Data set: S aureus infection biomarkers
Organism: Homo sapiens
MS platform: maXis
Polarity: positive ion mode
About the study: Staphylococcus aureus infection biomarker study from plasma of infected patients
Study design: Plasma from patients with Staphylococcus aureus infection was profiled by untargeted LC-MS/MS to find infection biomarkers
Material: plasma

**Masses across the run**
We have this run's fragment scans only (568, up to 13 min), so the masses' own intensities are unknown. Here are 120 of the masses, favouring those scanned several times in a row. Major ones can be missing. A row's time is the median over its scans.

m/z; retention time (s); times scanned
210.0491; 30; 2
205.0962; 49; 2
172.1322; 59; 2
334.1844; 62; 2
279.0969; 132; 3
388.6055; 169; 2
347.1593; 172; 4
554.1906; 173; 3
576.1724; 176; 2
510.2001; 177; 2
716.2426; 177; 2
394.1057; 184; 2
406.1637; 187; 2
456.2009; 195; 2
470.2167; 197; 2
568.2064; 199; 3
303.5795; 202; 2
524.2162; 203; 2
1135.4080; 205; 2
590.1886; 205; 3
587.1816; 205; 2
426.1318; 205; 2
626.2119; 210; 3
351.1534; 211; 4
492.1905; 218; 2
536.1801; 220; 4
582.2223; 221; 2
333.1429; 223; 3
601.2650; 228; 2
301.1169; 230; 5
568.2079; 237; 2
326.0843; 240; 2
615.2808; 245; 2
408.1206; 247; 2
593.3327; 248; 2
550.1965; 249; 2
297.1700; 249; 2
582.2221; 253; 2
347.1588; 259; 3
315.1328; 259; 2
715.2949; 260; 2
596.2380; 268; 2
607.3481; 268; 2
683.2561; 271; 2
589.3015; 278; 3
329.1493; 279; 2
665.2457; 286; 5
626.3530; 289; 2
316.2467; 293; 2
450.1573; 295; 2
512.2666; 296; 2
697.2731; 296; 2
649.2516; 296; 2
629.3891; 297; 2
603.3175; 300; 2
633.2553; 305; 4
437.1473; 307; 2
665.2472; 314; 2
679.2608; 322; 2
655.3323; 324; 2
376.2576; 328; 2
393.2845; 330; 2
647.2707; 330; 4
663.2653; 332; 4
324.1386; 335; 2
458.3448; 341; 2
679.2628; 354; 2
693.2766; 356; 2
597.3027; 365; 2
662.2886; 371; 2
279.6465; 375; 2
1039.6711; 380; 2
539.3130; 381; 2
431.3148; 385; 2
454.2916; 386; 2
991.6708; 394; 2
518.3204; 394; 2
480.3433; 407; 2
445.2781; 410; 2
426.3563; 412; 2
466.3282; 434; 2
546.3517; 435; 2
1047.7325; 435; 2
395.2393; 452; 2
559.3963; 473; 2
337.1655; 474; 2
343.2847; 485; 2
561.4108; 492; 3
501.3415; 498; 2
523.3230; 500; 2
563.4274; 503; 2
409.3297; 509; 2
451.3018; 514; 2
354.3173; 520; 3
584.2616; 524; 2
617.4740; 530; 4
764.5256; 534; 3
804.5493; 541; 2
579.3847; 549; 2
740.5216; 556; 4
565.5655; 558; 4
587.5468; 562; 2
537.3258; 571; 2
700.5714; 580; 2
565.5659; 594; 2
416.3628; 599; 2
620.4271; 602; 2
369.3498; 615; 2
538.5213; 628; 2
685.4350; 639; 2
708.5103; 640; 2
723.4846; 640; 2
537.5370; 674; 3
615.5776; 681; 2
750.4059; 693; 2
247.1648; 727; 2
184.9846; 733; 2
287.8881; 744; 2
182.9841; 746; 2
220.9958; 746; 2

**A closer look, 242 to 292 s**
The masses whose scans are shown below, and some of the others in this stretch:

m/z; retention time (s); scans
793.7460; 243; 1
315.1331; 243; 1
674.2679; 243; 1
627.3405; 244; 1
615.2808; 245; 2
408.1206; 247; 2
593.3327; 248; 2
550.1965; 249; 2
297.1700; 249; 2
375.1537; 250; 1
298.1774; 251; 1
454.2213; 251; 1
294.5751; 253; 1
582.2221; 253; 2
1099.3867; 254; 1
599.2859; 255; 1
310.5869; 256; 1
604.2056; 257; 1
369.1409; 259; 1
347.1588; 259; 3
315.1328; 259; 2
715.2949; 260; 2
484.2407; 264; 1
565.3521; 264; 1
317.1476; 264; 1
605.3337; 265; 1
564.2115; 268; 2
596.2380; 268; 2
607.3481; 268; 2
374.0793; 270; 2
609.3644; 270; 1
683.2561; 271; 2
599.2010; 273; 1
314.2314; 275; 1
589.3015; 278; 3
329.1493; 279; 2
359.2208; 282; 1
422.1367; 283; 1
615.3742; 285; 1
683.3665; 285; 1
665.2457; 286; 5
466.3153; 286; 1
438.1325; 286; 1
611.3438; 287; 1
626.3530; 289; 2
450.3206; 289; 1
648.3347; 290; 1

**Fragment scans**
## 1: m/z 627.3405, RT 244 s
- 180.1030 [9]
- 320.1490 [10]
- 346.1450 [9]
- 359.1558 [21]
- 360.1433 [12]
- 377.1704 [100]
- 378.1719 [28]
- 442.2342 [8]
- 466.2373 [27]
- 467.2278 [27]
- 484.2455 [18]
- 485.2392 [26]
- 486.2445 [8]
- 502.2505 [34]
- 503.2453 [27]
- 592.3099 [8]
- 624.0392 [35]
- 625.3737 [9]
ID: Likely formula C33H46N4O8 ([M+H]+, ion C33H47N4O8+).
Annotated peaks:
  m/z 360.1433 C19H22NO6+
  m/z 484.2455 C31H34NO4+
  m/z 502.2505 C26H36N3O7+
  m/z 503.2453 C25H35N4O7+

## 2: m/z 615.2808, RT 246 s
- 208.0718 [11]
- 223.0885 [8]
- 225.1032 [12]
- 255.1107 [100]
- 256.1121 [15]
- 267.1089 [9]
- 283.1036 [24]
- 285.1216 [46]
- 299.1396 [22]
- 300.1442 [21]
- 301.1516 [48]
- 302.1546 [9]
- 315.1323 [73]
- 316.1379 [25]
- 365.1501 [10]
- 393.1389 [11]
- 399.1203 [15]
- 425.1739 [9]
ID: Likely formula C34H38N4O7 ([M+H]+, ion C34H39N4O7+).
Annotated peaks:
  m/z 255.1107 C15H15N2O2+
  m/z 285.1216 C16H17N2O3+
  m/z 301.1516 C17H21N2O3+
  m/z 315.1323 C17H19N2O4+
  m/z 365.1501 C26H21O2+
  m/z 399.1203 C25H19O5+

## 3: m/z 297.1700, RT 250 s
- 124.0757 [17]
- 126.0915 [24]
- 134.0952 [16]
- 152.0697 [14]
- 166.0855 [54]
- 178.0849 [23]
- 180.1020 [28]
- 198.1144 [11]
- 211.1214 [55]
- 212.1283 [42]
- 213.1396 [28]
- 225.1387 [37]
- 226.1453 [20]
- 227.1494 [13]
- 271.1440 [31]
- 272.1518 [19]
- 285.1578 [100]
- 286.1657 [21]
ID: By mass alone: 134.0952 C9H12N+, 126.0915 C7H12NO+, 124.0757 C7H10NO+.

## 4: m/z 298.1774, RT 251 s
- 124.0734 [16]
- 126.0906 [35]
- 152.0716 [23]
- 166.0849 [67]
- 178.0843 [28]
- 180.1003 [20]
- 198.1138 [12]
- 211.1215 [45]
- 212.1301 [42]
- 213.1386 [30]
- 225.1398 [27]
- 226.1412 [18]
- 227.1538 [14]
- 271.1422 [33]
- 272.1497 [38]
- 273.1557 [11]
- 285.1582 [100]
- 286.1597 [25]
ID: Not annotated.

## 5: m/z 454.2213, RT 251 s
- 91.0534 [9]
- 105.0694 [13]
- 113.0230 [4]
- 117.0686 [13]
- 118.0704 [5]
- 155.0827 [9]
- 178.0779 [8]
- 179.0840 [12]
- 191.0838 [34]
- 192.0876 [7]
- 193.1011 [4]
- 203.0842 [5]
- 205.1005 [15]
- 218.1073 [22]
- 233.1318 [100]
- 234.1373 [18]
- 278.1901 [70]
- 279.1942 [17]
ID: Likely C[N+](C)(CCC=C1c2ccccc2CCc2ccccc21)C1OC(C(=O)[O-])C(O)C(O)C1O (C26H31NO6, [M+H]+).
Annotated peaks:
  m/z 91.0534 C7H7+ benzyl/tropylium
  m/z 105.0694 C8H9+
  m/z 113.0230 C5H5O3+
  m/z 117.0686 C9H9+
  m/z 179.0840 C14H11+
  m/z 191.0838 C15H11+
  m/z 193.1011 C15H13+
  m/z 203.0842 C16H11+
  m/z 205.1005 C16H13+ from *C=C1c2ccccc2CCc2ccccc21
  m/z 218.1073 C17H14+•
  m/z 233.1318 C18H17+ from *CCC=C1c2ccccc2CCc2ccccc21
  m/z 278.1901 C20H24N+
Candidates for C26H31NO6 [M+H]+, with the chance of each:
  C[N+](C)(CCC=C1c2ccccc2CCc2ccccc21)C1OC(C(=O)[O-])C(O)C(O)C1O, p=0.75
  none of these, p=0.25

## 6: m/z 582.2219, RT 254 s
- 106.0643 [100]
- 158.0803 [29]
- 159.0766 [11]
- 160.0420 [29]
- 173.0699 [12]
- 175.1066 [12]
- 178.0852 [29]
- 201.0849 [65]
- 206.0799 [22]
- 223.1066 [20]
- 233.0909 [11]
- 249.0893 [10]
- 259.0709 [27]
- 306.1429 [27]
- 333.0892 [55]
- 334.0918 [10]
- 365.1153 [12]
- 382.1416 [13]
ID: Tentative composition C25H36N5O9S+.
Annotated peaks:
  m/z 106.0643 C7H8N+
  m/z 158.0803 C7H12NO3+
  m/z 160.0420 C6H10NO2S+
  m/z 173.0699 C10H9N2O+
  m/z 175.1066 C7H15N2O3+
  m/z 178.0852 C10H12NO2+
  m/z 201.0849 C8H13N2O4+
  m/z 206.0799 C11H12NO3+
  m/z 223.1066 C11H15N2O3+
  m/z 233.0909 C12H13N2O3+
  m/z 259.0709 C13H11N2O4+
  m/z 306.1429 C15H20N3O4+
  m/z 365.1153 C17H21N2O5S+
  m/z 382.1416 C17H24N3O5S+

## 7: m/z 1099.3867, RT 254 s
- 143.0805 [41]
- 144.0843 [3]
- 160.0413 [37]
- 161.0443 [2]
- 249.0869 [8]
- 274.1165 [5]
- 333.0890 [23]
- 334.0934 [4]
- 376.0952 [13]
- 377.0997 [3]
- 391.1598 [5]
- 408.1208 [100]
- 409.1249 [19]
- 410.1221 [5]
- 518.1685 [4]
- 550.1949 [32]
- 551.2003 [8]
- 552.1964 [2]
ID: Tentative composition C48H63N10O16S2+.
Annotated peaks:
  m/z 143.0805 C6H11N2O2+
  m/z 160.0413 C6H10NO2S+

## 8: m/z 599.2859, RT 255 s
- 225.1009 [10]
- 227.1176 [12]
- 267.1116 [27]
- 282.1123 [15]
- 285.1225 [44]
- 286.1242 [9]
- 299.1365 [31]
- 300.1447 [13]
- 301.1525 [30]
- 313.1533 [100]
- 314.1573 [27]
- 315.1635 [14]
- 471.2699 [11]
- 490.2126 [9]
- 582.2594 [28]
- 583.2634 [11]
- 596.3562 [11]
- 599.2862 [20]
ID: Tentatively C=CC1=C(C)C(=Cc2[nH]c(Cc3[nH]c(C=C4NC(=O)C(C)=C4C=C)c(C)c3CCC(=O)O)c(CCC(=O)OC)c2C)NC1=O or a related isomer (C34H38N4O6, [M+H]+). Class: Tetrapyrroles and derivatives.
Annotated peaks:
  m/z 225.1009 C14H13N2O+
  m/z 227.1176 C14H15N2O+
  m/z 267.1116 C16H15N2O2+
  m/z 285.1225 C16H17N2O3+
  m/z 299.1365 C17H19N2O3+
  m/z 300.1447 C17H20N2O3+•
  m/z 301.1525 C17H21N2O3+
  m/z 313.1533 C18H21N2O3+
  m/z 315.1635 C13H23N4O5+
  m/z 490.2126 C31H28N3O3+
  m/z 582.2594 C34H36N3O6+ (loss of NH3)
  m/z 599.2862 C34H39N4O6+ precursor
Candidates for C34H38N4O6 [M+H]+, with the chance of each:
  C=CC1=C(C)C(=Cc2[nH]c(Cc3[nH]c(C=C4NC(=O)C(C)=C4C=C)c(C)c3CCC(=O)O)c(CCC(=O)OC)c2C)NC1=O, p=0.06
  C=CC1=C(C)C(=O)NC1=Cc1[nH]c(Cc2[nH]c(C=C3NC(=O)C(C)=C3C=C)c(C)c2CCC(=O)OC)c(CCC(=O)O)c1C, p=0.04
  none of these, p=0.90

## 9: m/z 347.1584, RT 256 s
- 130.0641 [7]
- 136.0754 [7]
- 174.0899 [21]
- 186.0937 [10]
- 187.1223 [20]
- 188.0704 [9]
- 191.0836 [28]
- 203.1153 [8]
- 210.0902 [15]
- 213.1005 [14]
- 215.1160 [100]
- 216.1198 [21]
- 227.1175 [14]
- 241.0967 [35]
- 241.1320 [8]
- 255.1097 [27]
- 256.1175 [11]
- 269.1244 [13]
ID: Tentative composition C18H23N2O5+.
Annotated peaks:
  m/z 130.0641 C9H8N+
  m/z 136.0754 C8H10NO+
  m/z 174.0899 C11H12NO+
  m/z 187.1223 C12H15N2+
  m/z 188.0704 C11H10NO2+
  m/z 191.0836 C15H11+
  m/z 203.1153 C12H15N2O+
  m/z 210.0902 C14H12NO+
  m/z 213.1005 C13H13N2O+
  m/z 215.1160 C13H15N2O+
  m/z 227.1175 C14H15N2O+
  m/z 241.0967 C14H13N2O2+
  m/z 241.1320 C15H17N2O+
  m/z 255.1097 C15H15N2O2+ (loss of C3H8O3)
  m/z 256.1175 C12H18NO5+ (loss of C6H5N)
  m/z 269.1244 C13H19NO5+•

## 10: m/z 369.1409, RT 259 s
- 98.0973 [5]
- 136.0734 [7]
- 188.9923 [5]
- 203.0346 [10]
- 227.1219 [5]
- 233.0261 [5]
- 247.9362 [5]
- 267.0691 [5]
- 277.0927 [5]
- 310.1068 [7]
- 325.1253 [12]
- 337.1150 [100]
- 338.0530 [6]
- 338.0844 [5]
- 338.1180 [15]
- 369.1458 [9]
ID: Tentative composition C18H22N2NaO5+. Another ion of the same compound would help confirm this.
Annotated peaks:
  m/z 136.0734 C6H11NNaO+
  m/z 277.0927 C15H14N2NaO2+ (loss of C3H8O3)
  m/z 310.1068 C18H16NO4+
  m/z 325.1253 C17H20NNaO4+•
  m/z 337.1150 C17H18N2NaO4+ (loss of CH4O)

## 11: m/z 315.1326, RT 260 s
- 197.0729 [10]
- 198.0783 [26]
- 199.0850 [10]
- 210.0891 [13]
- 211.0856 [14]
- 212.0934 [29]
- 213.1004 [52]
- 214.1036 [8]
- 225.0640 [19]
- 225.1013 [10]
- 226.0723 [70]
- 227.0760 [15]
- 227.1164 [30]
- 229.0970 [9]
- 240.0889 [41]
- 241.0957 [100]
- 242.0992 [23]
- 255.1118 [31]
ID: Likely formula C17H18N2O4 ([M+H]+, ion C17H19N2O4+).
Annotated peaks:
  m/z 198.0783 C12H10N2O+•
  m/z 199.0850 C12H11N2O+
  m/z 210.0891 C14H12NO+
  m/z 211.0856 C13H11N2O+
  m/z 212.0934 C13H12N2O+•
  m/z 213.1004 C13H13N2O+
  m/z 225.0640 C13H9N2O2+ (loss of C4H10O2)
  m/z 225.1013 C14H13N2O+ (loss of C3H6O3)
  m/z 226.0723 C13H10N2O2+•
  m/z 227.1164 C14H15N2O+ (loss of C3H4O3)
  m/z 229.0970 C13H13N2O2+ (loss of C4H6O2)
  m/z 240.0889 C14H12N2O2+•
  m/z 241.0957 C14H13N2O2+ (loss of C3H6O2)
  m/z 255.1118 C15H15N2O2+ (loss of C2H4O2)

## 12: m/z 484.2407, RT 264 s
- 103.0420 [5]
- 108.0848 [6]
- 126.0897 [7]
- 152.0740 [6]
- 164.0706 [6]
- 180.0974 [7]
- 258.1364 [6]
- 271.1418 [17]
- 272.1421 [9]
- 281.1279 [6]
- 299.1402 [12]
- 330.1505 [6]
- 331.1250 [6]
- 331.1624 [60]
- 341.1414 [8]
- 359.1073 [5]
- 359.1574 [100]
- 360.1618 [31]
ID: Ion formula C26H34N3O6+; adduct and structure open. Class: Tetrapyrroles and derivatives.
Annotated peaks:
  m/z 126.0897 C7H12NO+
  m/z 164.0706 C9H10NO2+
  m/z 180.0974 C5H14N3O4+
  m/z 271.1418 C16H19N2O2+
  m/z 272.1421 C20H18N+
  m/z 281.1279 C17H17N2O2+
  m/z 331.1250 C17H19N2O5+
  m/z 331.1624 C18H23N2O4+
  m/z 359.1574 C19H23N2O5+

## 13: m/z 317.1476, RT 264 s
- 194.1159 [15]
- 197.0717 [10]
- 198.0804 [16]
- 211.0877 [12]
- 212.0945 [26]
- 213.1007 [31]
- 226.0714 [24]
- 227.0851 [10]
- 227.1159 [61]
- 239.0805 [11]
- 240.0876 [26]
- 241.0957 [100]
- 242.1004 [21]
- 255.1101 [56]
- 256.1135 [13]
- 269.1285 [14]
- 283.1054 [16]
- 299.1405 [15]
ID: Likely formula C17H20N2O4 ([M+H]+, ion C17H21N2O4+).
Annotated peaks:
  m/z 194.1159 C11H16NO2+
  m/z 213.1007 C13H13N2O+
  m/z 226.0714 C13H10N2O2+•
  m/z 227.1159 C14H15N2O+ (loss of C3H6O3)
  m/z 239.0805 C14H11N2O2+
  m/z 240.0876 C14H12N2O2+•
  m/z 241.0957 C14H13N2O2+ (loss of C3H8O2)
  m/z 255.1101 C15H15N2O2+ (loss of C2H6O2)
  m/z 269.1285 C16H17N2O2+ (loss of CH4O2)
  m/z 283.1054 C16H15N2O3+
Candidates for C17H20N2O4 [M+H]+, with the chance of each:
  CCc1cc(C(=O)O)c(=O)[nH]c1-c1ccc(N(C)C)c(OC)c1, p=0.07
  C=CC1=C(C)C(=O)NC1=Cc1[nH]c(OC)c(CCC(=O)O)c1C, p=0.05
  none of these, p=0.88

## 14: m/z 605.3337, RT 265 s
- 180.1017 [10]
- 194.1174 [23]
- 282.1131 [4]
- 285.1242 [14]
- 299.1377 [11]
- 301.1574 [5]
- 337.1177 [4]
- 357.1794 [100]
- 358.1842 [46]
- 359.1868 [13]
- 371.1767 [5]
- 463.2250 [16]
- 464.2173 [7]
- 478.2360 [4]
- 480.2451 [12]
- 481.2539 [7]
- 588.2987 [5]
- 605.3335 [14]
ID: Likely formula C34H44N4O6 ([M+H]+, ion C34H45N4O6+). Class: Tetrapyrroles and derivatives.
Annotated peaks:
  m/z 180.1017 C10H14NO2+
  m/z 194.1174 C11H16NO2+
  m/z 285.1242 C21H17O+
  m/z 299.1377 C17H19N2O3+
  m/z 301.1574 C22H21O+
  m/z 357.1794 C20H25N2O4+
  m/z 463.2250 C32H31O3+
  m/z 480.2451 C27H34N3O5+
  m/z 481.2539 C29H37O6+
  m/z 588.2987 C34H42N3O6+ (loss of NH3)
  m/z 605.3335 C34H45N4O6+ precursor
Candidates for C34H44N4O6 [M+H]+, with the chance of each:
  C=CC1=C(C)C(Cc2[nH]c(CC3N=C(CC4NC(=O)C(C)C4=CC)C(C)=C3CCC(=O)O)c(CCC(=O)OC)c2C)NC1=O, p=0.14
  none of these, p=0.86

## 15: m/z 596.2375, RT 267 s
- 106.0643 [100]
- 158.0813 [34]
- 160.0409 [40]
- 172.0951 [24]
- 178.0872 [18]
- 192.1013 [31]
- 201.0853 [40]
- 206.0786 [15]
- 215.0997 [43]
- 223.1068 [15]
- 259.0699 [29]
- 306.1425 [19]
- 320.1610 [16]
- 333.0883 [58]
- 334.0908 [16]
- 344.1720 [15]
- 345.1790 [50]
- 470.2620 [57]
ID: By mass alone: 106.0643 C7H8N+.

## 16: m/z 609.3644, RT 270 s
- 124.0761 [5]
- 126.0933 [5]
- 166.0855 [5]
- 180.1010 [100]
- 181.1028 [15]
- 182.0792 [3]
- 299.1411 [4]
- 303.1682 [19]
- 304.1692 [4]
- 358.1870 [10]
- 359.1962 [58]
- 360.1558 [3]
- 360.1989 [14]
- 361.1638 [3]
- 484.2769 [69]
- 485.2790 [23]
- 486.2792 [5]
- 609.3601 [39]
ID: Tentative composition C34H49N4O6+. A better scan would help confirm this.
Annotated peaks:
  m/z 166.0855 C9H12NO2+
  m/z 180.1010 C10H14NO2+
  m/z 303.1682 C17H23N2O3+
  m/z 358.1870 C23H24N3O+
  m/z 484.2769 C27H38N3O5+
  m/z 486.2792 C28H40NO6+
  m/z 609.3601 C34H49N4O6+ precursor
Candidates for C34H48N4O6 [M+H]+, with the chance of each:
  CCC1C(=O)NC(C(C)C2=NC(=Cc3[nH]c(CC4NC(=O)C(C)C4CC)c(C)c3CCC(=O)O)C(CCC(=O)O)=C2C)C1C, p=0.10
  none of these, p=0.90

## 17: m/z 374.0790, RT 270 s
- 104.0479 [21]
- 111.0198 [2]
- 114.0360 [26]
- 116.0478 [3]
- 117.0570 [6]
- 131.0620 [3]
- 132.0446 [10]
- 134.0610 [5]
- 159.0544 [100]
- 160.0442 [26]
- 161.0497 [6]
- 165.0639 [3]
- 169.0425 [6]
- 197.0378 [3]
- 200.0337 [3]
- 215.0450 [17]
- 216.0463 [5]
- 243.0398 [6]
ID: Ion C15H15F3N3O3S+; neutral C15H14F3N3O3S, RDBE 9; structure open.
Annotated peaks:
  m/z 104.0479 C7H6N+
  m/z 134.0610 C5H9FNO2+

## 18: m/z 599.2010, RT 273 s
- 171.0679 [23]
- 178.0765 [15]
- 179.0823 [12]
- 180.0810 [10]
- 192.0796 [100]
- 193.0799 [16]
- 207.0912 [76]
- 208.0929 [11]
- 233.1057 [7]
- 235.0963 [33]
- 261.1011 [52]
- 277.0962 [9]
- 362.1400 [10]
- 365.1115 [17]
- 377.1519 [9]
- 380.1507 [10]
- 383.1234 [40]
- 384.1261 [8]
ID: Likely formula C28H31ClN6O7 ([M+H]+, ion C28H32ClN6O7+). Class: Benzene and substituted derivatives.
Annotated peaks:
  m/z 171.0679 C8H12ClN2+
  m/z 178.0765 C14H10+•
  m/z 179.0823 C8H16ClO2+
  m/z 192.0796 C14H10N+
  m/z 233.1057 C16H13N2+
  m/z 380.1507 C22H23ClN3O+
Candidates for C28H31ClN6O7 [M+H]+, with the chance of each:
  losartan n2-glucuronide, CCCCc1nc(Cl)c(CO)n1Cc1ccc(-c2ccccc2-c2nnn(C3OC(C(=O)O)C(O)C(O)C3O)n2)cc1, p=0.41
  CCCCc1nc(Cl)c(CO)n1Cc1ccc(-c2ccccc2-c2nnnn2C2OC(C(=O)O)C(O)C(O)C2O)cc1, p=0.27
  CCCCc1nc(Cl)c(COC2OC(C(=O)O)C(O)C(O)C2O)n1Cc1ccc(-c2ccccc2-c2nn[nH]n2)cc1, p=0.03
  none of these, p=0.29

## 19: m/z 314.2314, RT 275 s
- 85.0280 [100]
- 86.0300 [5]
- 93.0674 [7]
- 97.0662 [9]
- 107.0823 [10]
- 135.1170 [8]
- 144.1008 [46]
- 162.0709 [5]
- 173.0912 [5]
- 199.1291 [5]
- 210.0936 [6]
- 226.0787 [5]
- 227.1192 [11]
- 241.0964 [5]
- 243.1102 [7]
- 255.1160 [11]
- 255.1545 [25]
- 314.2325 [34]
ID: Ion formula C17H32NO4+; adduct and structure open. A better scan would help confirm this.
Annotated peaks:
  m/z 85.0280 C4H5O2+
  m/z 135.1170 C10H15+
  m/z 144.1008 C7H14NO2+
  m/z 314.2325 C17H32NO4+ precursor

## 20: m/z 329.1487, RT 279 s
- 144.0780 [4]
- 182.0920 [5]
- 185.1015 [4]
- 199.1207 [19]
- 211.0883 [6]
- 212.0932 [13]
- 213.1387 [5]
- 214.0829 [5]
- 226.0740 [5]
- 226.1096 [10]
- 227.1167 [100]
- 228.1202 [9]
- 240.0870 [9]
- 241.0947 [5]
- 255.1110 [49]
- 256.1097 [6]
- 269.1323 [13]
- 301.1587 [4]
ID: Likely formula C18H20N2O4 ([M+H]+, ion C18H21N2O4+).
Annotated peaks:
  m/z 199.1207 C13H15N2+
  m/z 212.0932 C13H12N2O+•
  m/z 226.1096 C14H14N2O+•
  m/z 227.1167 C14H15N2O+
  m/z 241.0947 C14H13N2O2+ (loss of C4H8O2)
  m/z 255.1110 C15H15N2O2+ (loss of C3H6O2)
Candidates for C18H20N2O4 [M+H]+, with the chance of each:
  C=CC1=C(C)C(=O)NC1=Cc1[nH]c(C=O)c(CCC(=O)OC)c1C, p=0.18
  C=CC1=C(C)C(=Cc2[nH]c(C=O)c(CCC(=O)OC)c2C)NC1=O, p=0.06
  CCC1=C2CCc3c([nH]c(C=O)c3CCC(=O)OC)C=C2NC1=O, p=0.03
  none of these, p=0.73

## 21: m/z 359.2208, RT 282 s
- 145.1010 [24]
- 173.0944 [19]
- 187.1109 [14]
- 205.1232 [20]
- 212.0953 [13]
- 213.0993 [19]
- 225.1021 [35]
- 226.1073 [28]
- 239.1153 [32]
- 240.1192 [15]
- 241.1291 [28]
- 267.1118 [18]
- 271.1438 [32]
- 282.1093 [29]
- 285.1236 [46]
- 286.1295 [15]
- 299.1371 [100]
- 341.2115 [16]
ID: Tentative composition C22H31O4+. The call may need more than this one scan. Much of the strong signal is not assigned to this ion.

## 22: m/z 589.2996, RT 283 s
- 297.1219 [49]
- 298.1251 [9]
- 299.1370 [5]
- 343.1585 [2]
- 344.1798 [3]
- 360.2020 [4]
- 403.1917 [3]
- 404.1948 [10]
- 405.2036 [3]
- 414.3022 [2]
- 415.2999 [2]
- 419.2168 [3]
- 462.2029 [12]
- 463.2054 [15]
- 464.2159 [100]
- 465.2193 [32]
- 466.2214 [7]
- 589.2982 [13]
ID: Likely formula C33H40N4O6 ([M+H]+, ion C33H41N4O6+). Class: Tetrapyrroles and derivatives.
Annotated peaks:
  m/z 297.1219 C17H17N2O3+
  m/z 299.1370 C17H19N2O3+
  m/z 404.1948 C24H26N3O3+
  m/z 462.2029 C31H28NO3+
  m/z 463.2054 C28H31O6+
  m/z 589.2982 C33H41N4O6+ precursor
Candidates for C33H40N4O6 [M+H]+, with the chance of each:
  CCC1=C(C)C(C=c2[nH]c(=Cc3[nH]c(CC4NC(=O)C(C)=C4CC)c(C)c3CCC(=O)O)c(CCC(=O)O)c2C)=NC1=O, p=0.47
  none of these, p=0.53

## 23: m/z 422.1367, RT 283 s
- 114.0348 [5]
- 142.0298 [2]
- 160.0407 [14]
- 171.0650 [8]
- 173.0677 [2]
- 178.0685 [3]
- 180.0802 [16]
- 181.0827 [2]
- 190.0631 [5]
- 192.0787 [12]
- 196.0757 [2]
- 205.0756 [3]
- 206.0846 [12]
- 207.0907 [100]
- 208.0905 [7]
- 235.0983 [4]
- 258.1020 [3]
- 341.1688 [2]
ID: Likely formula C19H23N3O6S ([M+H]+, ion C19H24N3O6S+). Class: Peptidomimetics. A better scan would help confirm this.
Annotated peaks:
  m/z 160.0407 C6H10NO2S+
  m/z 171.0650 C8H11O4+
  m/z 206.0846 C11H14N2S+•
  m/z 207.0907 C14H11N2+
  m/z 208.0905 C6H14N3O5+
  m/z 235.0983 C10H19O4S+
Candidates for C19H23N3O6S [M+H]+, with the chance of each:
  CCOC(=O)NC(C(=O)NC1C(=O)N2C1SC(C)(C)C2C(=O)O)c1ccccc1 (in silico), p=0.12
  CC(=O)OCOC(=O)C1N2C(=O)C(NC(=O)C(N)c3ccccc3)C2SC1(C)C, p=0.09
  CCOC(=O)C(NC(=O)C(N=C=O)c1ccccc1)C1NC(C(=O)O)C(C)(C)S1 (in silico), p=0.04
  none of these, p=0.75

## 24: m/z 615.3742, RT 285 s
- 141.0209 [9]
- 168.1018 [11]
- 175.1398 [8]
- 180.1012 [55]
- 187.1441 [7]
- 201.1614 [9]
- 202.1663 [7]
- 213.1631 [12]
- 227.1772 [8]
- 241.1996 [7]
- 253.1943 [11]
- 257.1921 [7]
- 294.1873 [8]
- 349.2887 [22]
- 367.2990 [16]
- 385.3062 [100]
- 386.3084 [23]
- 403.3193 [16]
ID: Likely formula C32H54O11 ([M+H]+, ion C32H55O11+). Class: Steroids and steroid derivatives. A better scan would help confirm this.
Annotated peaks:
  m/z 201.1614 C15H21+
  m/z 213.1631 C16H21+
  m/z 227.1772 C17H23+
  m/z 253.1943 C19H25+
  m/z 385.3062 C26H41O2+
  m/z 403.3193 C26H43O3+

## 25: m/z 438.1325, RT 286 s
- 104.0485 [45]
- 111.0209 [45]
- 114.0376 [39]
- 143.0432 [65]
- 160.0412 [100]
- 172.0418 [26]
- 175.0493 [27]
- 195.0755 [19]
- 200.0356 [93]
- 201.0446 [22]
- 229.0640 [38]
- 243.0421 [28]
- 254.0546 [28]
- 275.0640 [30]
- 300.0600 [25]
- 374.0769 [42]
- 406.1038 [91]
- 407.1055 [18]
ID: Likely formula C19H23N3O7S ([M+H]+, ion C19H24N3O7S+).
Annotated peaks:
  m/z 104.0485 C7H6N+
  m/z 143.0432 C5H7N2O3+
  m/z 160.0412 C6H10NO2S+
  m/z 172.0418 C7H10NO2S+
  m/z 175.0493 C9H7N2O2+
  m/z 195.0755 C9H11N2O3+
  m/z 200.0356 C8H10NO3S+
  m/z 254.0546 C13H8N3O3+
  m/z 275.0640 C13H11N2O5+
  m/z 300.0600 C14H10N3O5+
  m/z 374.0769 C17H16N3O5S+
  m/z 406.1038 C18H20N3O6S+ (loss of CH4O)

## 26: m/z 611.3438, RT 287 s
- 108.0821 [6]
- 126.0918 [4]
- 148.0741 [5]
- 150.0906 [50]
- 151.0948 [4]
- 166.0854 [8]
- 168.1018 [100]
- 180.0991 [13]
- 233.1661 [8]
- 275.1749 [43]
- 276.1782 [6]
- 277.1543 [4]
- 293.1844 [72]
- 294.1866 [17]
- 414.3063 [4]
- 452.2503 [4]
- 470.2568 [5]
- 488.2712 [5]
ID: Likely formula C33H46N4O7 ([M+H]+, ion C33H47N4O7+). Class: Tetrapyrroles and derivatives.
Annotated peaks:
  m/z 148.0741 C9H10NO+
  m/z 150.0906 C9H12NO+
  m/z 166.0854 C9H12NO2+
  m/z 168.1018 C9H14NO2+
  m/z 275.1749 C16H23N2O2+
  m/z 293.1844 C16H25N2O3+
  m/z 488.2712 C26H38N3O6+

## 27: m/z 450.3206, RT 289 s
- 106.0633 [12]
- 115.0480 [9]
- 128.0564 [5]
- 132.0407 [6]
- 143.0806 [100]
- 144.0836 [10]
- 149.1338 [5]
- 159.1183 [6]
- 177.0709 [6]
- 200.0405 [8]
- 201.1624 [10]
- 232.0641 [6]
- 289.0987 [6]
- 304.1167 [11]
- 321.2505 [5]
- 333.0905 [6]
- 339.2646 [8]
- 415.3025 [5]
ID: Ion formula C26H44NO5+; adduct and structure open. A better scan would help confirm this. Much of the strong signal is not assigned to this ion.

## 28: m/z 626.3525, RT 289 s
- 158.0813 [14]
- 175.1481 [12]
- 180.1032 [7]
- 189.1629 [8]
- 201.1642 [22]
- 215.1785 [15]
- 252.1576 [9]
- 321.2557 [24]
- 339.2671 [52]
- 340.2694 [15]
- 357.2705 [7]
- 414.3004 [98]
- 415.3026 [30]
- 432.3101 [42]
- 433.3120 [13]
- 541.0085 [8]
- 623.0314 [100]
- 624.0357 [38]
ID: Likely formula C32H51NO11 ([M+H]+, ion C32H52NO11+). Class: Steroids and steroid derivatives.
Annotated peaks:
  m/z 175.1481 C13H19+
  m/z 189.1629 C14H21+
  m/z 215.1785 C16H23+
  m/z 252.1576 C14H22NO3+
  m/z 321.2557 C24H33+
  m/z 339.2671 C24H35O+
  m/z 414.3004 C26H40NO3+
  m/z 432.3101 C26H42NO4+
Candidates for C32H51NO11 [M+H]+, with the chance of each:
  Glycochenodeoxycholic acid 3-glucuronide, CC(CCC(=O)NCC(=O)O)C1CCC2C3C(O)CC4CC(OC5OC(C(=O)O)C(O)C(O)C5O)CCC4(C)C3CCC12C, p=0.23
  CC(CCC(=O)NCC(=O)O)C1CCC2C3CCC4CC(OC5OC(C(=O)O)C(O)C(O)C5O)CCC4(C)C3CC(O)C12C (in silico), p=0.08
  none of these, p=0.69

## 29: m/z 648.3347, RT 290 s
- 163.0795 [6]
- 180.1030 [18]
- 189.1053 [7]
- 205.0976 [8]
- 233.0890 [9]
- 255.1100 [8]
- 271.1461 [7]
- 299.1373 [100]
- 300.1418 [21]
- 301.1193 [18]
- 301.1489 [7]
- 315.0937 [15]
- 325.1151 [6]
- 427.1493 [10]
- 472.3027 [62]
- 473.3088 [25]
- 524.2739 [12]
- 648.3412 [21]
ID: Elutes with scan 28, and the two masses fit one molecule, C32H51NO11, as [M+H]+ there and [M+Na]+ here. That would make the ion C32H51NNaO11+.
Annotated peaks:
  m/z 271.1461 C21H19+
  m/z 301.1489 C11H25O9+
  m/z 315.0937 C13H17NO8+•
Candidates for C32H51NO11 [M+Na]+, with the chance of each:
  Glycochenodeoxycholic acid 3-glucuronide, CC(CCC(=O)NCC(=O)O)C1CCC2C3C(O)CC4CC(OC5OC(C(=O)O)C(O)C(O)C5O)CCC4(C)C3CCC12C, p=0.11
  CC(CCC(=O)NCC(=O)O)C1CCC2C3CCC4CC(OC5OC(C(=O)O)C(O)C(O)C5O)CCC4(C)C3CC(O)C12C (in silico), p=0.08
  none of these, p=0.81

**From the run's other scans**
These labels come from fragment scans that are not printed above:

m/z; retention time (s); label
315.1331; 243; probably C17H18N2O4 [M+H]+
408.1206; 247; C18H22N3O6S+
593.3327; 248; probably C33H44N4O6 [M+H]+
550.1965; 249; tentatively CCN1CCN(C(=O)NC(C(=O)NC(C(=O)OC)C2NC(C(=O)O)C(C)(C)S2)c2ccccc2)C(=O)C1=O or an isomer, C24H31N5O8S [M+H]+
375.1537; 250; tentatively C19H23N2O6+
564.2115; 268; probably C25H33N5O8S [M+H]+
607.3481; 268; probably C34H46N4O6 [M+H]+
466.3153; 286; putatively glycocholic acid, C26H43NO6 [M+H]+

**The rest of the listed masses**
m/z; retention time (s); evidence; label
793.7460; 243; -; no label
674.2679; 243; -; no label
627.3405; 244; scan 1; probably C33H46N4O8 [M+H]+
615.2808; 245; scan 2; probably C34H38N4O7 [M+H]+
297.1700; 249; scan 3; no label
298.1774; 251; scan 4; no label
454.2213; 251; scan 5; likely C[N+](C)(CCC=C1c2ccccc2CCc2ccccc21)C1OC(C(=O)[O-])C(O)C(O)C1O, C26H31NO6 [M+H]+
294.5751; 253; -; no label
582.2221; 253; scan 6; tentatively C25H36N5O9S+
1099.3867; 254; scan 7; tentatively C48H63N10O16S2+
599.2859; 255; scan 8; tentatively C=CC1=C(C)C(=Cc2[nH]c(Cc3[nH]c(C=C4NC(=O)C(C)=C4C=C)c(C)c3CCC(=O)O)c(CCC(=O)OC)c2C)NC1=O or an isomer, C34H38N4O6 [M+H]+
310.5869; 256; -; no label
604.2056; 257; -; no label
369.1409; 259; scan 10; tentatively C18H22N2NaO5+
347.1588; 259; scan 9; tentatively C18H23N2O5+
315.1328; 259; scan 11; probably C17H18N2O4 [M+H]+
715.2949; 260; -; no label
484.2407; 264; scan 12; C26H34N3O6+
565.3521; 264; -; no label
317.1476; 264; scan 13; probably C17H20N2O4 [M+H]+
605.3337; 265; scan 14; probably C34H44N4O6 [M+H]+
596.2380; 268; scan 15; no label
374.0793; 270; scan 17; C15H15F3N3O3S+
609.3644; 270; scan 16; tentatively C34H49N4O6+
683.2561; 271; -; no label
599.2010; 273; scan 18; probably C28H31ClN6O7 [M+H]+
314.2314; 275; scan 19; probably C17H32NO4+
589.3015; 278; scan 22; probably C33H40N4O6 [M+H]+
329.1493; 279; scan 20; probably C18H20N2O4 [M+H]+
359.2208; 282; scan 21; tentatively C22H31O4+ (the spectrum may be mixed)
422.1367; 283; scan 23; probably C19H23N3O6S [M+H]+
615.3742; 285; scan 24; probably C32H54O11 [M+H]+
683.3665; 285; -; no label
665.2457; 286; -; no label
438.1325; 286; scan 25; probably C19H23N3O7S [M+H]+
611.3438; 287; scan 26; probably C33H46N4O7 [M+H]+
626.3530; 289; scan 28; probably C32H51NO11 [M+H]+
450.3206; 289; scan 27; probably C26H44NO5+ (the spectrum may be mixed)
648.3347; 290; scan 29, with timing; probably [M+Na]+ of the molecule that gives 626.3530 (C32H51NO11)

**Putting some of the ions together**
- At 289 s, 2 masses probably come from one molecule, C32H51NO11: 626.3530 [M+H]+ and 648.3347 [M+Na]+.